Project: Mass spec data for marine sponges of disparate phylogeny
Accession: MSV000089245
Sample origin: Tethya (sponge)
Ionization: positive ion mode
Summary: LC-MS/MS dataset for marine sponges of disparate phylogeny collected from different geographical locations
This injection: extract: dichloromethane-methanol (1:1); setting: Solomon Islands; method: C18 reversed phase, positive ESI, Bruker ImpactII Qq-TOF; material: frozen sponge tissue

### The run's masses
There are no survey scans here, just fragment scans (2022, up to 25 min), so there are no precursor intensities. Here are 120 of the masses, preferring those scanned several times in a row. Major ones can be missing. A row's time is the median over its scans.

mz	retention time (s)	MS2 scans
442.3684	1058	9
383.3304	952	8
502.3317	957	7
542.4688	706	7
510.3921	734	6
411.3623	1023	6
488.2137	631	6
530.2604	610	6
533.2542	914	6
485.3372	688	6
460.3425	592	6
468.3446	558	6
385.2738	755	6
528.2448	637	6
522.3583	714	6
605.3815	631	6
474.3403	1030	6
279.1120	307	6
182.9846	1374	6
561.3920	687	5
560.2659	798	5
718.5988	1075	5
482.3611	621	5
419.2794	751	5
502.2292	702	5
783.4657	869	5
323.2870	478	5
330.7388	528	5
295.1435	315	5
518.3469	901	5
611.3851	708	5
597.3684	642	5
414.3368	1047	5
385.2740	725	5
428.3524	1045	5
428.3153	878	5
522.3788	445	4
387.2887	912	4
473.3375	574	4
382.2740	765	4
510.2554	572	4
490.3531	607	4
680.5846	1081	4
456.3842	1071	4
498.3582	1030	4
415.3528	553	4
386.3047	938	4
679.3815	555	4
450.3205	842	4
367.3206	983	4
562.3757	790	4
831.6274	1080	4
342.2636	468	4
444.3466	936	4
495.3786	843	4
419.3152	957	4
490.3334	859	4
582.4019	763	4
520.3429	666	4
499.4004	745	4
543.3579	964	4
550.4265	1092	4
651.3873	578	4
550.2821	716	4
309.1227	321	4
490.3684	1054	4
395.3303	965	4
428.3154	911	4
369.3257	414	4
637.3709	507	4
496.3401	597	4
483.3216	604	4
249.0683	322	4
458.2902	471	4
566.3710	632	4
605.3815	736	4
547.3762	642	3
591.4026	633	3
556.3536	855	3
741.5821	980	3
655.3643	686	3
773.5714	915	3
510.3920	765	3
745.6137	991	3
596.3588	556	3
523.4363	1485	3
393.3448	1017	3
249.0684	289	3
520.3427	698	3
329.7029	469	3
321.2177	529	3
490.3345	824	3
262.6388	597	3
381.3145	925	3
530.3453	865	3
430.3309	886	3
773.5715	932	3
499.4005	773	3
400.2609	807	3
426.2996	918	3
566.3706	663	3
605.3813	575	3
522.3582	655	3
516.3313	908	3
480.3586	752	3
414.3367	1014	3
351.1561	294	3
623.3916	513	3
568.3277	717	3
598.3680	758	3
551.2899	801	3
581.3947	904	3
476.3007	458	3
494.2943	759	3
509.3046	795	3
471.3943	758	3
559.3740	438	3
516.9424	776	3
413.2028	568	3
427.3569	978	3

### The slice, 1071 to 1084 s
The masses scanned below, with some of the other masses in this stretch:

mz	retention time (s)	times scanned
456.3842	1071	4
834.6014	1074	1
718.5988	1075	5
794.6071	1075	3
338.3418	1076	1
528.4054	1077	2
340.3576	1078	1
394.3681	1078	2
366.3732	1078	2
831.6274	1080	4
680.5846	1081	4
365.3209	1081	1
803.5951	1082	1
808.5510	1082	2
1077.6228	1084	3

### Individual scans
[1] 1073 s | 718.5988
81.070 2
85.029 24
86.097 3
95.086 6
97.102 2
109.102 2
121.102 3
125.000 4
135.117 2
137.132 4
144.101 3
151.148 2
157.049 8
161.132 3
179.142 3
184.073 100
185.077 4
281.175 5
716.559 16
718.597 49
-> Fragments with one fitting formula: 95.086 C7H11+, 85.029 C4H5O2+.

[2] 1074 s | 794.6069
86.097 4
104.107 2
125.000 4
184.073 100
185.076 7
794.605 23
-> Level 3: PC O-38:5 | C46H84NO7P | [M+H]+.
Peak assignments: m/z 125.000 C2H6O4P+; m/z 184.073 C5H15NO4P+; m/z 794.605 C46H85NO7P+ (precursor)

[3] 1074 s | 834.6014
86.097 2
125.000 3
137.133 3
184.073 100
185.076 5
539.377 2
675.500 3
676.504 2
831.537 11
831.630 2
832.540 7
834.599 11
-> Lipid: PC 40:6 (C48H84NO8P, [M+H]+).
Peak assignments: m/z 184.073 C5H15NO4P+; m/z 834.599 C48H85NO8P+ (precursor)

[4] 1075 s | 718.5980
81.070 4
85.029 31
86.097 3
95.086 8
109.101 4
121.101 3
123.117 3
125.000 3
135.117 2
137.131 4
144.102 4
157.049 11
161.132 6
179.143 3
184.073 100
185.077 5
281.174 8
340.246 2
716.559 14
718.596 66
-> Fragments with one fitting formula: 95.086 C7H11+, 85.029 C4H5O2+.

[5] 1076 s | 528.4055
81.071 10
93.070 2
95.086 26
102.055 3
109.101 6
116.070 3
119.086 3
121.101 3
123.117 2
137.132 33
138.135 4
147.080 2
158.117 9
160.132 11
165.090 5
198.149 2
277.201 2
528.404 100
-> Ion formula probably C33H54NO4+. (p = 0.64).
Peak assignments: m/z 81.071 C6H9+; m/z 93.070 C7H9+; m/z 95.086 C7H11+; m/z 102.055 C4H8NO2+; m/z 109.101 C8H13+; m/z 116.070 C5H10NO2+; m/z 119.086 C9H11+; m/z 147.080 C10H11O+; m/z 158.117 C8H16NO2+; m/z 160.132 C8H18NO2+; m/z 165.090 C10H13O2+; m/z 198.149 C11H20NO2+; m/z 528.404 C33H54NO4+ (precursor)

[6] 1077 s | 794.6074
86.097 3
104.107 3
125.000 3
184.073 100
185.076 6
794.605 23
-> [M+H]+ of PC O-38:5, C46H84NO7P (rule-based lipid annotation).
Peak assignments: m/z 184.073 C5H15NO4P+; m/z 794.605 C46H85NO7P+ (precursor)

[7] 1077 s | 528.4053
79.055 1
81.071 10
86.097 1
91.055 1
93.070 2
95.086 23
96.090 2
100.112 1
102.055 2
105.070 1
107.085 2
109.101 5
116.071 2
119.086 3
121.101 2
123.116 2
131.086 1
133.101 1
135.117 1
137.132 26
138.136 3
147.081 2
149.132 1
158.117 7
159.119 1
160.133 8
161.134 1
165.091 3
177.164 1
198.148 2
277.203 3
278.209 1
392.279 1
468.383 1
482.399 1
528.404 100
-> Ion formula probably C33H54NO4+. (p = 0.64).
Peak assignments: m/z 81.071 C6H9+; m/z 93.070 C7H9+; m/z 95.086 C7H11+; m/z 102.055 C4H8NO2+; m/z 105.070 C8H9+; m/z 107.085 C8H11+; m/z 109.101 C8H13+; m/z 116.071 C5H10NO2+; m/z 119.086 C9H11+; m/z 131.086 C10H11+; m/z 147.081 C10H11O+; m/z 158.117 C8H16NO2+; m/z 160.133 C8H18NO2+; m/z 165.091 C10H13O2+; m/z 198.148 C11H20NO2+; m/z 278.209 C17H28NO2+; m/z 392.279 C23H38NO4+; m/z 482.399 C32H52NO2+ (loss of CH2O2); m/z 528.404 C33H54NO4+ (precursor)

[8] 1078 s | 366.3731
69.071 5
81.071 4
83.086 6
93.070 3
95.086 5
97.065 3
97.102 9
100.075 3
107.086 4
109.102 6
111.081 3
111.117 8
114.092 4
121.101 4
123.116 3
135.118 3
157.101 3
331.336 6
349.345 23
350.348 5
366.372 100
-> Tentatively the lipid FA 24:1 amide (C24H47NO, [M+H]+). (p = 0.56).
Peak assignments: m/z 69.071 C5H9+; m/z 81.071 C6H9+; m/z 83.086 C6H11+; m/z 93.070 C7H9+; m/z 95.086 C7H11+; m/z 97.065 C6H9O+; m/z 97.102 C7H13+; m/z 100.075 C5H10NO+; m/z 107.086 C8H11+; m/z 109.102 C8H13+; m/z 111.081 C7H11O+; m/z 111.117 C8H15+; m/z 114.092 C6H12NO+; m/z 331.336 C24H43+ (loss of H2O + NH3); m/z 349.345 C24H45O+ (loss of NH3); m/z 366.372 C24H48NO+ (precursor)

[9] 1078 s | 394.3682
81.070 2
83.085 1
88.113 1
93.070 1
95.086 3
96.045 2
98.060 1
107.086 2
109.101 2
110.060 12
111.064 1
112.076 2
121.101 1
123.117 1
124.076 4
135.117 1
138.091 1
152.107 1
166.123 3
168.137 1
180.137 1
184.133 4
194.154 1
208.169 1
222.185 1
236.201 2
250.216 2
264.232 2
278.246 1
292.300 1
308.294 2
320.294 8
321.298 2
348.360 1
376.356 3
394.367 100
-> Composition C25H48NO2+; not identified further. (p = 0.95).
Peak assignments: m/z 81.070 C6H9+; m/z 83.085 C6H11+; m/z 88.113 C5H14N+; m/z 93.070 C7H9+; m/z 95.086 C7H11+; m/z 96.045 C5H6NO+; m/z 98.060 C5H8NO+; m/z 107.086 C8H11+; m/z 109.101 C8H13+; m/z 110.060 C6H8NO+; m/z 112.076 C6H10NO+; m/z 124.076 C7H10NO+; m/z 138.091 C8H12NO+; m/z 152.107 C9H14NO+; m/z 166.123 C10H16NO+; m/z 168.137 C10H18NO+; m/z 180.137 C11H18NO+; m/z 184.133 C10H18NO2+; m/z 194.154 C12H20NO+; m/z 208.169 C13H22NO+; m/z 222.185 C14H24NO+; m/z 236.201 C15H26NO+; m/z 250.216 C16H28NO+; m/z 264.232 C17H30NO+; m/z 278.246 C18H32NO+; m/z 292.300 C20H38N+; m/z 308.294 C20H38NO+ (loss of C5H10O); m/z 320.294 C21H38NO+ (loss of C4H10O); m/z 348.360 C24H46N+ (loss of CH2O2); m/z 376.356 C25H46NO+ (loss of H2O); m/z 394.367 C25H48NO2+ (precursor)

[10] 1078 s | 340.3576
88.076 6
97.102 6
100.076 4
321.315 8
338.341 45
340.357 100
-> Composition C22H46NO+; not identified further.

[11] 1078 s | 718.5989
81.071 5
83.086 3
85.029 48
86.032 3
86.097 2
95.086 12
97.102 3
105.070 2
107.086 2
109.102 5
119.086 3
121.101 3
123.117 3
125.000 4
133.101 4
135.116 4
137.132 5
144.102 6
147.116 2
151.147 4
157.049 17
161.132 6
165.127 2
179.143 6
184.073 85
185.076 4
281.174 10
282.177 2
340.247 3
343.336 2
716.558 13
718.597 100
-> Fragments with one fitting formula: 161.132 C12H17+, 109.102 C8H13+, 95.086 C7H11+, 85.029 C4H5O2+, 81.071 C6H9+.

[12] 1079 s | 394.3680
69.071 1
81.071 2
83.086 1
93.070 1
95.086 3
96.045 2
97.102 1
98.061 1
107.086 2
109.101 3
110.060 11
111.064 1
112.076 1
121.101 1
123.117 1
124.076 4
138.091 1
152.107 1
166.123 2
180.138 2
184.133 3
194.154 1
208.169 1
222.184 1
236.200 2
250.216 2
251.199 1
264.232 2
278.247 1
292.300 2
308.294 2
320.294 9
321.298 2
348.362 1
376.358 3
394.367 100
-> Composition C25H48NO2+; not identified further. (p = 0.95).
Peak assignments: m/z 81.071 C6H9+; m/z 83.086 C6H11+; m/z 93.070 C7H9+; m/z 95.086 C7H11+; m/z 96.045 C5H6NO+; m/z 97.102 C7H13+; m/z 98.061 C5H8NO+; m/z 107.086 C8H11+; m/z 109.101 C8H13+; m/z 110.060 C6H8NO+; m/z 112.076 C6H10NO+; m/z 124.076 C7H10NO+; m/z 138.091 C8H12NO+; m/z 152.107 C9H14NO+; m/z 166.123 C10H16NO+; m/z 180.138 C11H18NO+; m/z 184.133 C10H18NO2+; m/z 194.154 C12H20NO+; m/z 208.169 C13H22NO+; m/z 222.184 C14H24NO+; m/z 236.200 C15H26NO+; m/z 250.216 C16H28NO+; m/z 251.199 C16H27O2+; m/z 264.232 C17H30NO+; m/z 278.247 C18H32NO+; m/z 292.300 C20H38N+; m/z 308.294 C20H38NO+ (loss of C5H10O); m/z 320.294 C21H38NO+ (loss of C4H10O); m/z 348.362 C24H46N+ (loss of CH2O2); m/z 376.358 C25H46NO+ (loss of H2O); m/z 394.367 C25H48NO2+ (precursor)

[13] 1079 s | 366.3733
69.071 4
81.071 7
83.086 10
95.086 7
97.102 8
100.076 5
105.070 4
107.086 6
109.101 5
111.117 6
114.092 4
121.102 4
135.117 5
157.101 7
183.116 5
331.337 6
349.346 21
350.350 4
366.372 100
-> Tentatively the lipid FA 24:1 amide (C24H47NO, [M+H]+). (p = 0.55).
Peak assignments: m/z 81.071 C6H9+; m/z 83.086 C6H11+; m/z 95.086 C7H11+; m/z 97.102 C7H13+; m/z 100.076 C5H10NO+; m/z 105.070 C8H9+; m/z 107.086 C8H11+; m/z 109.101 C8H13+; m/z 111.117 C8H15+; m/z 114.092 C6H12NO+; m/z 331.337 C24H43+ (loss of H2O + NH3); m/z 349.346 C24H45O+ (loss of NH3); m/z 366.372 C24H48NO+ (precursor)

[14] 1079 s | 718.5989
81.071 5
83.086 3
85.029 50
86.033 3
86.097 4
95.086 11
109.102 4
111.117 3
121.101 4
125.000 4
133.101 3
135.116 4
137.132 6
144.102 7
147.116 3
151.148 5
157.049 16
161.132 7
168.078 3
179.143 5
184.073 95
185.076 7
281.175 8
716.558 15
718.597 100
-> Fragments with one fitting formula: 161.132 C12H17+, 151.148 C11H19+, 95.086 C7H11+, 85.029 C4H5O2+, 81.071 C6H9+.

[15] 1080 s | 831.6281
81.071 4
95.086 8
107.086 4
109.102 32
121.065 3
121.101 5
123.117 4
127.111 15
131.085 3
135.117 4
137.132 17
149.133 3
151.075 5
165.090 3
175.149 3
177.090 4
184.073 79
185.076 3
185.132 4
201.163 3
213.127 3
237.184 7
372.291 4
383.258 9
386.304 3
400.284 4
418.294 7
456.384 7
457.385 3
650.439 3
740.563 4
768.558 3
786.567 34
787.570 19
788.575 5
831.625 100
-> Mass differences fit C2H7N to 786.567. Fragments with one fitting formula: 109.102 C8H13+, 107.086 C8H11+, 95.086 C7H11+, 81.071 C6H9+.

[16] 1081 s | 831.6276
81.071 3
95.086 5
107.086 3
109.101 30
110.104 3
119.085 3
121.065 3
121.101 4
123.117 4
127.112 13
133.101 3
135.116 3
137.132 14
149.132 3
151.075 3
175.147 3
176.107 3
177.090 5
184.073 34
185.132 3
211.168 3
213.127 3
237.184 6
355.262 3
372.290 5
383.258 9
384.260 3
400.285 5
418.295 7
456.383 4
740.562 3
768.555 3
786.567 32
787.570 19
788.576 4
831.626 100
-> Mass differences fit C2H7N to 786.567. Fragments with one fitting formula: 149.132 C11H17+, 119.085 C9H11+, 109.101 C8H13+, 107.086 C8H11+, 95.086 C7H11+, 81.071 C6H9+.

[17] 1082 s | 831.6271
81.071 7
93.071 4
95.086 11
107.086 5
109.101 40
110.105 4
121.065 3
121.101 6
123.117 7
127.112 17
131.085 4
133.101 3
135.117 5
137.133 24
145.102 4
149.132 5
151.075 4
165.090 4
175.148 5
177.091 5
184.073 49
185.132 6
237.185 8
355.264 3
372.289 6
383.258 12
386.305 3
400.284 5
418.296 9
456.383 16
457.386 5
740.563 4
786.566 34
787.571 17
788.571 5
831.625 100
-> Mass differences fit C2H7N to 786.566. Fragments with one fitting formula: 149.132 C11H17+, 145.102 C11H13+, 131.085 C10H11+, 109.101 C8H13+, 107.086 C8H11+, 95.086 C7H11+, 93.071 C7H9+, 81.071 C6H9+.

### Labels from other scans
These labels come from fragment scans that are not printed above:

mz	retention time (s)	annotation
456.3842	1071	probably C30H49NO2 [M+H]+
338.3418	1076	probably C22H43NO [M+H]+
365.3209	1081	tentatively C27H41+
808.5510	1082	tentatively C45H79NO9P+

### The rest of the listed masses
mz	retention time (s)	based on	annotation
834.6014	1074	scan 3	PC 40:6, C48H84NO8P [M+H]+
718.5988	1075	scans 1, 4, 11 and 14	unlabelled
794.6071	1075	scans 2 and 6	PC O-38:5, C46H84NO7P [M+H]+
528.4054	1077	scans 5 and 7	tentatively C33H54NO4+
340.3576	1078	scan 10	probably C22H46NO+
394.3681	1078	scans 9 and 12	C25H48NO2+
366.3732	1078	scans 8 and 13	tentatively FA 24:1 amide, C24H47NO [M+H]+, usually a lab contaminant
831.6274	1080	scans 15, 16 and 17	unlabelled
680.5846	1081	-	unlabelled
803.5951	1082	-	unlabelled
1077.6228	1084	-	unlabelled